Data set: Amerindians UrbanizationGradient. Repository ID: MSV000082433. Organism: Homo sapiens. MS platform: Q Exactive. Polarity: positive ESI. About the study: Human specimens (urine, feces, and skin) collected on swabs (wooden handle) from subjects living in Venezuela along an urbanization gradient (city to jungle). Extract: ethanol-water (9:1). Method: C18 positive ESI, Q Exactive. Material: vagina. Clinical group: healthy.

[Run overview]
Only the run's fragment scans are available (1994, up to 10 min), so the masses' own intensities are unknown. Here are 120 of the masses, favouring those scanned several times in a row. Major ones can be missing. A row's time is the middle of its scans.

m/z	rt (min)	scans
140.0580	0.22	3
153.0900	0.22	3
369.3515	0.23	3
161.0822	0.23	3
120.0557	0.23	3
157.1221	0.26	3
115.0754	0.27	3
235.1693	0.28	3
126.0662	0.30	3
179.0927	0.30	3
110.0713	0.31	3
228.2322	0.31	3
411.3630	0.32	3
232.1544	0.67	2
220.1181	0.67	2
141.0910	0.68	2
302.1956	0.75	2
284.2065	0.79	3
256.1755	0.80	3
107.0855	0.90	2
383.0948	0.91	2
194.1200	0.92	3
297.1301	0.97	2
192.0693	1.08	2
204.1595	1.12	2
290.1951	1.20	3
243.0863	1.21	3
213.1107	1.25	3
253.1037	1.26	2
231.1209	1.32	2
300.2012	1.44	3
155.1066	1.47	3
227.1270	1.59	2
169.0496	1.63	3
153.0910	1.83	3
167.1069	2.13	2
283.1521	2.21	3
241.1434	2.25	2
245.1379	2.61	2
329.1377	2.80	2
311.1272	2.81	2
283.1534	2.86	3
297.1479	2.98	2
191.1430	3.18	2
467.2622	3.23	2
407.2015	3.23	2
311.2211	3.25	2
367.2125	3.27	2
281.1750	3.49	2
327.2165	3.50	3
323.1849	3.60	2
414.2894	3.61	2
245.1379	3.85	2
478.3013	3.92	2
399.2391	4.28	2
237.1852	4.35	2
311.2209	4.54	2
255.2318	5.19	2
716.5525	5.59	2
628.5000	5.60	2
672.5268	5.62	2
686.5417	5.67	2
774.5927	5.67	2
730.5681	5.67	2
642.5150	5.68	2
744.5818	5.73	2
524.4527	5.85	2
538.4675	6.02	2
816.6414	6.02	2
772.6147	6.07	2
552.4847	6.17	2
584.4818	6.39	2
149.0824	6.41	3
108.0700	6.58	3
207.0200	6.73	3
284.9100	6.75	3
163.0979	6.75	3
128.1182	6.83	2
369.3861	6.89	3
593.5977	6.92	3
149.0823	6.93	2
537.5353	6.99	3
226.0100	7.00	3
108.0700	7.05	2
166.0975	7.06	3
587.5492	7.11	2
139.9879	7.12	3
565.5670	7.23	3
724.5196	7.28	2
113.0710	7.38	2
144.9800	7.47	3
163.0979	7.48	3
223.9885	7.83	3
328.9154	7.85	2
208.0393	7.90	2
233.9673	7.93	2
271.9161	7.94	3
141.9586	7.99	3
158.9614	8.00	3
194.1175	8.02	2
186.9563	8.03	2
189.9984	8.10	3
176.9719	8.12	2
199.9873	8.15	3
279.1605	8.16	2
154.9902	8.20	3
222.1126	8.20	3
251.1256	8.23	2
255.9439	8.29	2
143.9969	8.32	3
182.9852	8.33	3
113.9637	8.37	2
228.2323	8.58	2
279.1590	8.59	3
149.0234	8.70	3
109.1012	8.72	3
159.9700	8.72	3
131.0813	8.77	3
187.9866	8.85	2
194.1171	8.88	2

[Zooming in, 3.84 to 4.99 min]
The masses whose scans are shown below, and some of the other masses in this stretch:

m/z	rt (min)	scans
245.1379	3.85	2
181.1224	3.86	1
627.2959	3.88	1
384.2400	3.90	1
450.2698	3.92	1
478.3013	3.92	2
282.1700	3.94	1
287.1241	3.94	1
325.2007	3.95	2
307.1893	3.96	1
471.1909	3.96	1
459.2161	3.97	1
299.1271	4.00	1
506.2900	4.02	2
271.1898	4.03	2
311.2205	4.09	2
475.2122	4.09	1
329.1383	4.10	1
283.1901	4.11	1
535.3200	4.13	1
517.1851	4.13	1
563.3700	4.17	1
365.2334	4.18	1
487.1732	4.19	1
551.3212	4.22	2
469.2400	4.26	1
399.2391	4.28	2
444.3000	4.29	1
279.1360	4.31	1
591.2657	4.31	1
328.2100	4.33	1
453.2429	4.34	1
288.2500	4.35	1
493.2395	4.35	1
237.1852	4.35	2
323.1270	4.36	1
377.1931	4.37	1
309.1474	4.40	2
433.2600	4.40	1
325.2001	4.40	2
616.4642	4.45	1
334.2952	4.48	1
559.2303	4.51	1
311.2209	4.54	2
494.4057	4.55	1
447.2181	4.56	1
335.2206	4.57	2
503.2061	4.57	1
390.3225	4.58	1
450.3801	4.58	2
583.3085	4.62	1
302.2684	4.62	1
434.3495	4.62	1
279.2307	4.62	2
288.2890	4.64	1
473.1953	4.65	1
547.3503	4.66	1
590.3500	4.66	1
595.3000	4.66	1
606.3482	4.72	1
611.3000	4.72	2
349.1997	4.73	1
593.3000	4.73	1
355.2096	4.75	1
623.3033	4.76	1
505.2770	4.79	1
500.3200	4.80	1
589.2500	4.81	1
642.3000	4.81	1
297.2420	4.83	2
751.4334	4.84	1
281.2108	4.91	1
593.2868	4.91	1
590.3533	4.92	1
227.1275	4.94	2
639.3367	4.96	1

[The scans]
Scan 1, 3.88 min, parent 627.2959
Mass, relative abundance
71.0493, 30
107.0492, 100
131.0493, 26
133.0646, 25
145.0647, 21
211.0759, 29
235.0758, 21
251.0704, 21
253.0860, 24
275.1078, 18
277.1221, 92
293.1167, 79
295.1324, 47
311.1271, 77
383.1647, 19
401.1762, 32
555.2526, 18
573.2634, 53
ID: Tentative formulas, best first: C38H43O8+, score 0.37. Precursor loses 3 H2O to 573.2634. By mass alone: 71.0493 C4H7O+.

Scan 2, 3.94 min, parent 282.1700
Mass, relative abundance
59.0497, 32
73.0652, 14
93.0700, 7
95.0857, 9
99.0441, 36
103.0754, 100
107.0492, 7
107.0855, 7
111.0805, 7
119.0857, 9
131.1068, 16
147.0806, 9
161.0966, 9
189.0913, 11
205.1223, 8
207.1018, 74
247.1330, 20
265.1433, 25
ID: C15H24NO4+; most likely C15H20O4 as [M+NH4]+. No structure assigned.
Assigned peaks:
  265.1433 C15H21O4+ (NH3 lost)
  247.1330 C15H19O3+ (H2O + NH3 lost)
  207.1018 C12H15O3+ (C3H9NO lost)
  205.1223 C13H17O2+ (C2H7NO2 lost)
  189.0913 C12H13O2+
  161.0966 C11H13O+
  147.0806 C10H11O+
  131.1068 C7H15O2+
  119.0857 C9H11+
  111.0805 C7H11O+
  107.0855 C8H11+
  107.0492 C7H7O+
  103.0754 C5H11O2+
  99.0441 C5H7O2+
  95.0857 C7H11+
  93.0700 C7H9+
  73.0652 C4H9O+
  59.0497 C3H7O+

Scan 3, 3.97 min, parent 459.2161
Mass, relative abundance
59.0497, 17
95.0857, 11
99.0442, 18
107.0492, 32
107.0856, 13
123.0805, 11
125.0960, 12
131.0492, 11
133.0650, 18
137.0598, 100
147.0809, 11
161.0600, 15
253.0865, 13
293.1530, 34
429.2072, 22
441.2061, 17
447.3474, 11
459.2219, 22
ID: Best ion formula, uncertain: C29H31O5+.
Assigned peaks:
  459.2219 C29H31O5+ precursor
  441.2061 C29H29O4+ (H2O lost)
  429.2072 C28H29O4+ (CH2O lost)
  293.1530 C20H21O2+
  253.0865 C16H13O3+
  161.0600 C10H9O2+
  147.0809 C10H11O+
  137.0598 C8H9O2+
  133.0650 C9H9O+
  131.0492 C9H7O+
  125.0960 C8H13O+
  107.0856 C8H11+
  107.0492 C7H7O+
  99.0442 C5H7O2+
  95.0857 C7H11+
  59.0497 C3H7O+

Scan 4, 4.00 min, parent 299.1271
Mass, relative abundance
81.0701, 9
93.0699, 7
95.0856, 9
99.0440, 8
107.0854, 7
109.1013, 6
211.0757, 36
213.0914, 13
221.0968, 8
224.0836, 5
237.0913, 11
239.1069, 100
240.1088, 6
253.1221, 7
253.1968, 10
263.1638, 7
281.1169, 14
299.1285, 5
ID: The ion is C18H19O4+.
Assigned peaks:
  299.1285 C18H19O4+ precursor
  281.1169 C18H17O3+ (H2O lost)
  253.1221 C17H17O2+ (CH2O2 lost)
  239.1069 C16H15O2+ (C2H4O2 lost)
  237.0913 C16H13O2+ (C2H6O2 lost)
  221.0968 C16H13O+ (C2H6O3 lost)
  213.0914 C14H13O2+ (C4H6O2 lost)
  211.0757 C14H11O2+ (C4H8O2 lost)
  109.1013 C8H13+
  107.0854 C8H11+
  99.0440 C5H7O2+
  95.0856 C7H11+
  93.0699 C7H9+
  81.0701 C6H9+

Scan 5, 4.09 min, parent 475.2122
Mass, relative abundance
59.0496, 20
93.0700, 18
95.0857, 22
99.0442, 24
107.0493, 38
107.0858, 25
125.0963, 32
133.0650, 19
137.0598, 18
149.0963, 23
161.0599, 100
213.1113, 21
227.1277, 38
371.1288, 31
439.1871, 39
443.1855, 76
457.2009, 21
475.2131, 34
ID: Precursor loses H2O to 457.2009, CH4O to 443.1855. By mass alone: 107.0858 C8H11+, 95.0857 C7H11+, 93.0700 C7H9+, 59.0496 C3H7O+.

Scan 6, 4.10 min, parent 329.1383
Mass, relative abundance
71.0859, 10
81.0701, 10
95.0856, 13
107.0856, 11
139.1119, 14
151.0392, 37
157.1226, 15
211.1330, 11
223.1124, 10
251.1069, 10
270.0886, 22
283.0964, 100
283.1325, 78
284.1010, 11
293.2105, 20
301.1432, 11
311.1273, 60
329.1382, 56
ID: The ion is C19H21O5+. Class: 2-arylbenzofuran flavonoids.
Assigned peaks:
  329.1382 C19H21O5+ precursor
  311.1273 C19H19O4+ (H2O lost)
  301.1432 C18H21O4+ (CO lost)
  283.1325 C18H19O3+ (CH2O2 lost)
  283.0964 C17H15O4+ (C2H6O lost)
  270.0886 C16H14O4+•
  251.1069 C17H15O2+ (C2H6O3 lost)
  223.1124 C16H15O+
  151.0392 C8H7O3+
  139.1119 C9H15O+
  107.0856 C8H11+
  95.0856 C7H11+
  81.0701 C6H9+
  71.0859 C5H11+

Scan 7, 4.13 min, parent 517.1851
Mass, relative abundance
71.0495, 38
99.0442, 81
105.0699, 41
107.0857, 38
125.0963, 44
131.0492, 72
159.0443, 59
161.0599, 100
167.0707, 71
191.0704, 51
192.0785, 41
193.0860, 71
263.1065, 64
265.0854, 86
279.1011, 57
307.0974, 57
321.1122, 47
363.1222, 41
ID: The ion is C30H29O8+.
Assigned peaks:
  363.1222 C22H19O5+
  321.1122 C20H17O4+
  307.0974 C19H15O4+
  279.1011 C18H15O3+
  265.0854 C17H13O3+
  263.1065 C18H15O2+
  193.0860 C11H13O3+
  192.0785 C11H12O3+•
  191.0704 C11H11O3+
  167.0707 C9H11O3+
  161.0599 C10H9O2+
  159.0443 C10H7O2+
  131.0492 C9H7O+
  125.0963 C8H13O+
  107.0857 C8H11+
  105.0699 C8H9+
  99.0442 C5H7O2+
  71.0495 C4H7O+

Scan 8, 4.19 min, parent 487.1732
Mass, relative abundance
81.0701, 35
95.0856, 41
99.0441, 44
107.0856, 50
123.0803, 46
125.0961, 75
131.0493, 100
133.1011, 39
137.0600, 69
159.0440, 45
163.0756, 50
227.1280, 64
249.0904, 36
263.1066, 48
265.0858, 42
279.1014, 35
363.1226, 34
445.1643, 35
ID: Tentative formulas, best first: C29H27O7+, score 0.15. Precursor loses C2H2O to 445.1643. By mass alone: 133.1011 C10H13+, 107.0856 C8H11+, 95.0856 C7H11+, 81.0701 C6H9+.

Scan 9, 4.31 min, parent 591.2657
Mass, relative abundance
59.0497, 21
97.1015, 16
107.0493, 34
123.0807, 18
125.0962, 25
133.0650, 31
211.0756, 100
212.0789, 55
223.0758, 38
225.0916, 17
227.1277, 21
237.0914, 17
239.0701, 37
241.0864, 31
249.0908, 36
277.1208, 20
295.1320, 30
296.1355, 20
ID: By mass alone: 97.1015 C7H13+, 59.0497 C3H7O+.

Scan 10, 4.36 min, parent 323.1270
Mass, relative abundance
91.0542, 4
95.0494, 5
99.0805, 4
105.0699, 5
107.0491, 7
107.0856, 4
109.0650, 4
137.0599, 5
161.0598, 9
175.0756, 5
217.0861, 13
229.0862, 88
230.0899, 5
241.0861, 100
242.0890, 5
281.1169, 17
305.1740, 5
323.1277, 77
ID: The ion is C20H19O4+.
Assigned peaks:
  323.1277 C20H19O4+ precursor
  281.1169 C18H17O3+ (C2H2O lost)
  241.0861 C15H13O3+ (C5H6O lost)
  229.0862 C14H13O3+ (C6H6O lost)
  217.0861 C13H13O3+
  175.0756 C11H11O2+
  161.0598 C10H9O2+
  137.0599 C8H9O2+
  109.0650 C7H9O+
  107.0856 C8H11+
  107.0491 C7H7O+
  105.0699 C8H9+
  99.0805 C6H11O+
  95.0494 C6H7O+
  91.0542 C7H7+

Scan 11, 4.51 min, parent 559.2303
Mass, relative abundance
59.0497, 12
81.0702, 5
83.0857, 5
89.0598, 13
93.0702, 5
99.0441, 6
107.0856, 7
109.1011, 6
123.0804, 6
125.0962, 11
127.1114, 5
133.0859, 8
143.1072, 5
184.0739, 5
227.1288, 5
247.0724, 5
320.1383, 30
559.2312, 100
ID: C31H36NaO8+; most likely C31H36O8 as [M+Na]+. No structure assigned. Another ion of the same compound would help confirm this.
Assigned peaks:
  559.2312 C31H36NaO8+ precursor
  320.1383 C19H21NaO3+•
  247.0724 C15H12NaO2+
  227.1288 C12H19O4+
  143.1072 C8H15O2+
  127.1114 C8H15O+
  125.0962 C8H13O+
  109.1011 C8H13+
  107.0856 C8H11+
  99.0441 C5H7O2+
  93.0702 C7H9+
  83.0857 C6H11+
  81.0702 C6H9+
  59.0497 C3H7O+

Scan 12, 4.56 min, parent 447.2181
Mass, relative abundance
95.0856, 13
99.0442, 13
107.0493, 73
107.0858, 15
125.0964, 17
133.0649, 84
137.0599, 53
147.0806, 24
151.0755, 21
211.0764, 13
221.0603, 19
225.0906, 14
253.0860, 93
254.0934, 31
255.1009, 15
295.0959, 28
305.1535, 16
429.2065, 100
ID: Tentative formulas, best first: C28H31O5+, score 0.73. Assuming C28H31O5+: assigned ions: 429.2065 C28H29O4+, 305.1535 C21H21O2+, 295.0959 C18H15O4+, 255.1009 C16H15O3+, 253.0860 C16H13O3+, 225.0906 C15H13O2+, 221.0603 C15H9O2+, 211.0764 C14H11O2+, 151.0755 C9H11O2+, 147.0806 C10H11O+, 137.0599 C8H9O2+, 133.0649 C9H9O+, 125.0964 C8H13O+, 107.0858 C8H11+, 107.0493 C7H7O+, 99.0442 C5H7O2+, 95.0856 C7H11+. Precursor loses H2O to 429.2065.

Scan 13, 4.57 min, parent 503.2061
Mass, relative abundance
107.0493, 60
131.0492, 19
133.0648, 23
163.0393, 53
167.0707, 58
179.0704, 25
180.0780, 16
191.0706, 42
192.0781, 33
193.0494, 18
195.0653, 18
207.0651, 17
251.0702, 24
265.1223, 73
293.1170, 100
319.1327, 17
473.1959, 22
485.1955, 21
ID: C30H31O7+; most likely C30H30O7 as [M+H]+. No structure assigned.
Assigned peaks:
  485.1955 C30H29O6+ (H2O lost)
  473.1959 C29H29O6+ (CH2O lost)
  319.1327 C21H19O3+
  293.1170 C19H17O3+
  265.1223 C18H17O2+
  251.0702 C16H11O3+
  207.0651 C11H11O4+
  195.0653 C10H11O4+
  193.0494 C10H9O4+
  192.0781 C11H12O3+•
  191.0706 C11H11O3+
  180.0780 C10H12O3+•
  179.0704 C10H11O3+
  167.0707 C9H11O3+
  163.0393 C9H7O3+
  133.0648 C9H9O+
  131.0492 C9H7O+
  107.0493 C7H7O+

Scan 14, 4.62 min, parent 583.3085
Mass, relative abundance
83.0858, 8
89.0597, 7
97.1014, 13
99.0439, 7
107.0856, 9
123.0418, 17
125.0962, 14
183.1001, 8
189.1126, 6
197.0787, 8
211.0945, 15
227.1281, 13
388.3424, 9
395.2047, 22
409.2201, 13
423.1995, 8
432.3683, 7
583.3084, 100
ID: Best ion formula, uncertain: C28H48NaO11+.
Assigned peaks:
  583.3084 C28H48NaO11+ precursor
  423.1995 C20H32NaO8+
  227.1281 C12H19O4+
  211.0945 C9H16NaO4+
  197.0787 C8H14NaO4+
  189.1126 C9H17O4+
  183.1001 C8H16NaO3+
  125.0962 C8H13O+
  123.0418 C5H8NaO2+
  107.0856 C8H11+
  99.0439 C5H7O2+
  97.1014 C7H13+
  89.0597 C4H9O2+
  83.0858 C6H11+

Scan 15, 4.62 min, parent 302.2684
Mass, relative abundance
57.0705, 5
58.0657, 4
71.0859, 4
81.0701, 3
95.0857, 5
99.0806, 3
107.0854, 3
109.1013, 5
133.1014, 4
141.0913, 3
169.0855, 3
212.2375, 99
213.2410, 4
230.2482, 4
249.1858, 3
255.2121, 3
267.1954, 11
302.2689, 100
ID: C17H36NO3+; most likely C17H35NO3 as [M+H]+. No structure assigned.
Assigned peaks:
  302.2689 C17H36NO3+ precursor
  212.2375 C14H30N+ (C3H6O3 lost)
  109.1013 C8H13+
  95.0857 C7H11+
  71.0859 C5H11+
  57.0705 C4H9+

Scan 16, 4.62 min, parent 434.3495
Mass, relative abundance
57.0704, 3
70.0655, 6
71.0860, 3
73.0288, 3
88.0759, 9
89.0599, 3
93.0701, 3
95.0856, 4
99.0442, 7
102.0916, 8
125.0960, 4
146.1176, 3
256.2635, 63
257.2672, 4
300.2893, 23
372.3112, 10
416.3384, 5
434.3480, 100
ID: Tentative formulas, best first: C23H48NO6+, score 0.74. The first would be C23H47NO6 as [M+H]+. Assuming C23H48NO6+: fragment formulas: 416.3384 C23H46NO5+, 372.3112 C21H42NO4+, 300.2893 C18H38NO2+, 256.2635 C16H34NO+, 146.1176 C7H16NO2+, 125.0960 C8H13O+, 102.0916 C5H12NO+, 99.0442 C5H7O2+, 95.0856 C7H11+, 93.0701 C7H9+, 88.0759 C4H10NO+, 73.0288 C3H5O2+, 71.0860 C5H11+, 70.0655 C4H8N+, 57.0704 C4H9+.

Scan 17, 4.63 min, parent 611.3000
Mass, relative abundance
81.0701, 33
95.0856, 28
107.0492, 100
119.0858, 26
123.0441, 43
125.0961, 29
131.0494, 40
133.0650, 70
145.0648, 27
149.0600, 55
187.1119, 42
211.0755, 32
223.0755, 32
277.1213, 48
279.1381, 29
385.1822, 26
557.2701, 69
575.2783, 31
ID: C38H43O7+; most likely C38H42O7 as [M+H]+. No structure assigned.
Assigned peaks:
  575.2783 C38H39O5+ (2 H2O lost)
  557.2701 C38H37O4+ (3 H2O lost)
  385.1822 C26H25O3+
  279.1381 C19H19O2+
  277.1213 C19H17O2+
  223.0755 C15H11O2+
  211.0755 C14H11O2+
  187.1119 C13H15O+
  149.0600 C9H9O2+
  145.0648 C10H9O+
  133.0650 C9H9O+
  131.0494 C9H7O+
  125.0961 C8H13O+
  123.0441 C7H7O2+
  119.0858 C9H11+
  107.0492 C7H7O+
  95.0856 C7H11+
  81.0701 C6H9+
Ranked candidates for C38H42O7 [M+H]+:
  Blepharocalyxin C, Oc1ccc(C=CC(CC(O)CCc2ccc(O)cc2)C2C(O)CC(CCc3ccc(O)cc3)OC2c2ccc(O)cc2)cc1 0.13
  Oc1ccc(C=CC(C(O)CCCc2ccc(O)cc2)C2C(O)CC(CCc3ccc(O)cc3)OC2c2ccc(O)cc2)cc1 0.05
  none of these 0.82

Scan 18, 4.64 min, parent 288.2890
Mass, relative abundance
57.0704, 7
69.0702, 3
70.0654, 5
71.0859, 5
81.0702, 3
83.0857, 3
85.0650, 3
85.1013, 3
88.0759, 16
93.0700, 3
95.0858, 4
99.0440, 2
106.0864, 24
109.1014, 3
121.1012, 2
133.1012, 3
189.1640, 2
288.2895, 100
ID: Best ion formula, uncertain: C17H38NO2+.
Assigned peaks:
  288.2895 C17H38NO2+ precursor
  121.1012 C9H13+
  109.1014 C8H13+
  106.0864 C4H12NO2+
  95.0858 C7H11+
  93.0700 C7H9+
  88.0759 C4H10NO+
  85.1013 C6H13+
  85.0650 C5H9O+
  83.0857 C6H11+
  81.0702 C6H9+
  71.0859 C5H11+
  70.0654 C4H8N+
  69.0702 C5H9+
  57.0704 C4H9+
Ranked candidates for C17H34O2 [M+NH4]+:
  Methyl hexadecanoate, CCCCCCCCCCCCCCCC(=O)OC 0.26
  FA 17:0, CCCCCCCCCCCCCCCCC(=O)O 0.09
  none of these 0.65

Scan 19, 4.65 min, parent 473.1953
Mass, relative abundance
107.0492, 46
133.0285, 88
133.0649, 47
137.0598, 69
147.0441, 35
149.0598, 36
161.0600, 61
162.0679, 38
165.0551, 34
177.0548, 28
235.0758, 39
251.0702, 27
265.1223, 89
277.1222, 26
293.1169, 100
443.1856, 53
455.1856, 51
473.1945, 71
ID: Best ion formula, uncertain: C29H29O6+.
Assigned peaks:
  473.1945 C29H29O6+ precursor
  455.1856 C29H27O5+ (H2O lost)
  443.1856 C28H27O5+ (CH2O lost)
  293.1169 C19H17O3+
  277.1222 C19H17O2+
  265.1223 C18H17O2+
  251.0702 C16H11O3+
  235.0758 C16H11O2+
  177.0548 C10H9O3+
  165.0551 C9H9O3+
  162.0679 C10H10O2+•
  161.0600 C10H9O2+
  149.0598 C9H9O2+
  147.0441 C9H7O2+
  137.0598 C8H9O2+
  133.0649 C9H9O+
  133.0285 C8H5O2+
  107.0492 C7H7O+

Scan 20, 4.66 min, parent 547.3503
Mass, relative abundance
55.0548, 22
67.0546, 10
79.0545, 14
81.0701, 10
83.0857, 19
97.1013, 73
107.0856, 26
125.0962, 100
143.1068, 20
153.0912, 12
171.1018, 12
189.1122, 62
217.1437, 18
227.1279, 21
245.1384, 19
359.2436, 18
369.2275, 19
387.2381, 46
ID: Tentative formulas, best first: C28H51O10+, score 0.41; C27H52N2O7P+, score 0.15. By mass alone: 107.0856 C8H11+, 97.1013 C7H13+, 83.0857 C6H11+, 81.0701 C6H9+, 79.0545 C6H7+, 67.0546 C5H7+, 55.0548 C4H7+.

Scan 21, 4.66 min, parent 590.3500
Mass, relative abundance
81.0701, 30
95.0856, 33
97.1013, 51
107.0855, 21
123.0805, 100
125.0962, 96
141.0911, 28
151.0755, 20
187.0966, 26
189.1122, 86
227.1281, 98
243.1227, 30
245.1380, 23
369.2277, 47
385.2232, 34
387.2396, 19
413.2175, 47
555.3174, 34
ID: Best ion formula, uncertain: C29H52NO11+.
Assigned peaks:
  555.3174 C29H47O10+ (H2O + NH3 lost)
  413.2175 C21H33O8+
  387.2396 C20H35O7+
  385.2232 C20H33O7+
  369.2277 C20H33O6+
  245.1380 C12H21O5+
  243.1227 C12H19O5+
  227.1281 C12H19O4+
  189.1122 C9H17O4+
  187.0966 C9H15O4+
  151.0755 C9H11O2+
  141.0911 C8H13O2+
  125.0962 C8H13O+
  107.0855 C8H11+
  97.1013 C7H13+
  95.0856 C7H11+
  81.0701 C6H9+

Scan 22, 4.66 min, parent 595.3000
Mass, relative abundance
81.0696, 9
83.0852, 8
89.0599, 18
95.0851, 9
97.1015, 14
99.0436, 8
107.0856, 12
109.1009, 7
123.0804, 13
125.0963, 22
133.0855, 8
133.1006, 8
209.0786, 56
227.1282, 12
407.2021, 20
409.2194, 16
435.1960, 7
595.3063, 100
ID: By mass alone: 133.1006 C10H13+, 109.1009 C8H13+, 107.0856 C8H11+, 97.1015 C7H13+, 95.0851 C7H11+, 89.0599 C4H9O2+, 83.0852 C6H11+, 81.0696 C6H9+. Possible markers: 89.0599 (polyethylene glycol unit).

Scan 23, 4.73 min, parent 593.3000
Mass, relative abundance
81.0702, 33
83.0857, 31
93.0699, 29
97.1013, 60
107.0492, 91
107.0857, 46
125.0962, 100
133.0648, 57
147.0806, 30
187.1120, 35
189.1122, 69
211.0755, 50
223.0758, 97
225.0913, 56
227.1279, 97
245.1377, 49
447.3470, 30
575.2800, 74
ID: Tentative formulas, best first: C28H49O11S+, score 0.08. By mass alone: 107.0857 C8H11+, 97.1013 C7H13+, 93.0699 C7H9+, 83.0857 C6H11+, 81.0702 C6H9+.

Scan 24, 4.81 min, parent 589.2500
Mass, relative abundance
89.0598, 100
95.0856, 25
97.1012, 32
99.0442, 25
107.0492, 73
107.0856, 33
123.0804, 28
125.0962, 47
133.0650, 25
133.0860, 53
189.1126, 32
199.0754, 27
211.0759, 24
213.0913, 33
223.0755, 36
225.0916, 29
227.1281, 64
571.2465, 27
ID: Tentative formulas, best first: C27H41O14+, score 0.83. The first would be C27H40O14 as [M+H]+. Assuming C27H41O14+: assigned ions: 227.1281 C12H19O4+, 225.0916 C15H13O2+, 223.0755 C15H11O2+, 213.0913 C14H13O2+, 211.0759 C14H11O2+, 199.0754 C13H11O2+, 189.1126 C9H17O4+, 133.0860 C6H13O3+, 133.0650 C9H9O+, 125.0962 C8H13O+, 107.0856 C8H11+, 107.0492 C7H7O+, 99.0442 C5H7O2+, 97.1012 C7H13+, 95.0856 C7H11+, 89.0598 C4H9O2+.

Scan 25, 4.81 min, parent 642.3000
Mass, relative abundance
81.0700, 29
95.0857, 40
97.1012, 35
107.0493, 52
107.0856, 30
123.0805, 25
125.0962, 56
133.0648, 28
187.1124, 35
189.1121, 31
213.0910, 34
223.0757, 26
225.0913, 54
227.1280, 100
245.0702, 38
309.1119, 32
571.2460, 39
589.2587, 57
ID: Tentative formulas, best first: C27H48NO16+, score 0.12. By mass alone: 107.0856 C8H11+, 97.1012 C7H13+, 95.0857 C7H11+, 81.0700 C6H9+.

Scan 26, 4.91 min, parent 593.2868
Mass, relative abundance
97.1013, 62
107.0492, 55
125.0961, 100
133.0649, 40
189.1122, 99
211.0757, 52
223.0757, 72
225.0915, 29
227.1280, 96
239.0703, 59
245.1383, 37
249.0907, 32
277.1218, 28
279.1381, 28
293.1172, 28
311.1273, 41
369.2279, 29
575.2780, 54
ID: Tentative formulas, best first: C31H46O9P+, score 0.51; C38H41O6+, score 0.25; C33H41N2O8+, score 0.10. The first would be C31H45O9P as [M+H]+. Assuming C31H46O9P+: peaks explained: 575.2780 C31H44O8P+, 369.2279 C20H33O6+, 293.1172 C19H17O3+, 279.1381 C19H19O2+, 249.0907 C17H13O2+, 245.1383 C12H21O5+, 239.0703 C15H11O3+, 227.1280 C12H19O4+, 225.0915 C15H13O2+, 223.0757 C15H11O2+, 211.0757 C14H11O2+, 189.1122 C9H17O4+, 133.0649 C9H9O+, 125.0961 C8H13O+, 107.0492 C7H7O+, 97.1013 C7H13+. Precursor loses H2O to 575.2780.

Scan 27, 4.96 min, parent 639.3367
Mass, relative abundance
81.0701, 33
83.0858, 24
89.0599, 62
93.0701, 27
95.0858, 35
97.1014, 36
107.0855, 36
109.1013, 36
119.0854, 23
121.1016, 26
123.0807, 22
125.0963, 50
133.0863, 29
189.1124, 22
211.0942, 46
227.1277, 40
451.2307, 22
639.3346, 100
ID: Best ion formula, uncertain: C31H52NaO12+.
Assigned peaks:
  639.3346 C31H52NaO12+ precursor
  227.1277 C12H19O4+
  211.0942 C9H16NaO4+
  189.1124 C9H17O4+
  133.0863 C6H13O3+
  125.0963 C8H13O+
  121.1016 C9H13+
  119.0854 C9H11+
  109.1013 C8H13+
  107.0855 C8H11+
  97.1014 C7H13+
  95.0858 C7H11+
  93.0701 C7H9+
  89.0599 C4H9O2+
  83.0858 C6H11+
  81.0701 C6H9+

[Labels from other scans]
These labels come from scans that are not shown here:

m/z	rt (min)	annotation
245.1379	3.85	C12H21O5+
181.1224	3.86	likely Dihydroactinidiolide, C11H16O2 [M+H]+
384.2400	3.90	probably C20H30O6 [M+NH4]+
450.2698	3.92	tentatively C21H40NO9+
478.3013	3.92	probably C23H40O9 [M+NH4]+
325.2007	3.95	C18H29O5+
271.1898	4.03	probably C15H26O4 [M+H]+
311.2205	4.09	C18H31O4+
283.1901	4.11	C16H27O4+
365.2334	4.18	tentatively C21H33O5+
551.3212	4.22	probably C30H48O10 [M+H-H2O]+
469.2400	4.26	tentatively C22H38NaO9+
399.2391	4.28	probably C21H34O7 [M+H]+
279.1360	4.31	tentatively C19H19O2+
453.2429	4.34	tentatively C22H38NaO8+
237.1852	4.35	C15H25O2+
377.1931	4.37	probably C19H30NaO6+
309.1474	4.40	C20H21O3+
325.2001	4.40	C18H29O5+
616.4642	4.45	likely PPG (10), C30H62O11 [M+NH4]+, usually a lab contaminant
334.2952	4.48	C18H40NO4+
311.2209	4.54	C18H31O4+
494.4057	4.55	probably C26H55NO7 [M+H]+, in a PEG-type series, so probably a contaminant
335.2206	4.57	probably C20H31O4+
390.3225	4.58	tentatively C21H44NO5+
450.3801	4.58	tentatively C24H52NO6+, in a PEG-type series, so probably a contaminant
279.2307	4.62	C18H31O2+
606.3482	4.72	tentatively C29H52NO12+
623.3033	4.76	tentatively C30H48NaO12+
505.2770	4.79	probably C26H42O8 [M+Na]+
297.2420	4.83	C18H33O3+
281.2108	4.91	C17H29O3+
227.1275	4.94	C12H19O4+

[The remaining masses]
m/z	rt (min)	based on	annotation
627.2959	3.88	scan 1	unknown
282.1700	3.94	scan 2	probably C15H20O4 [M+NH4]+
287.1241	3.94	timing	probably [M+Na]+ of the molecule that gives 282.1700 (C15H20O4)
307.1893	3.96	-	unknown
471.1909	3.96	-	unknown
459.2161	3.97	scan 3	tentatively C29H31O5+
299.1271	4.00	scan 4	C18H19O4+
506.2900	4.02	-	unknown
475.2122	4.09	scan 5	unknown
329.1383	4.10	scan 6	C19H21O5+
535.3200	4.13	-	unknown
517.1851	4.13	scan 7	C30H29O8+
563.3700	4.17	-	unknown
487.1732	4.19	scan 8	unknown
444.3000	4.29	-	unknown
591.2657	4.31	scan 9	unknown
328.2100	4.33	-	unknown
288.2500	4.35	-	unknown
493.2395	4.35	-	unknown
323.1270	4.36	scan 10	C20H19O4+
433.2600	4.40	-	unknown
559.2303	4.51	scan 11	probably C31H36O8 [M+Na]+
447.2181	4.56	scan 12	unknown
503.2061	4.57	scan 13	probably C30H30O7 [M+H]+
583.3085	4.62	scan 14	tentatively C28H48NaO11+
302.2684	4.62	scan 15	probably C17H35NO3 [M+H]+
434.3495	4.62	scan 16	unknown
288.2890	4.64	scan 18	tentatively C17H38NO2+
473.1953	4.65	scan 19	tentatively C29H29O6+
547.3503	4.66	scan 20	unknown
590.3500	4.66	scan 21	tentatively C29H52NO11+
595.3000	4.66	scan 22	unknown
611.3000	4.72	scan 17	probably C38H42O7 [M+H]+
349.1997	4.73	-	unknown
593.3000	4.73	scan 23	unknown
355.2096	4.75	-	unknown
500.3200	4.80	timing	probably [M+NH4]+ of the molecule that gives 505.2770 (C26H42O8)
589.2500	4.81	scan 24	unknown
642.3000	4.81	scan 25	unknown
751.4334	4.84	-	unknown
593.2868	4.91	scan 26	unknown
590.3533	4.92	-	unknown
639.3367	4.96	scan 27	tentatively C31H52NaO12+

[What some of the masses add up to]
- At 3.94 min, 2 masses probably come from one molecule, C15H20O4: 282.1700 [M+NH4]+ and 287.1241 [M+Na]+.
- At 4.79 min, 2 masses probably come from one molecule, C26H42O8: 505.2770 [M+Na]+ and 500.3200 [M+NH4]+.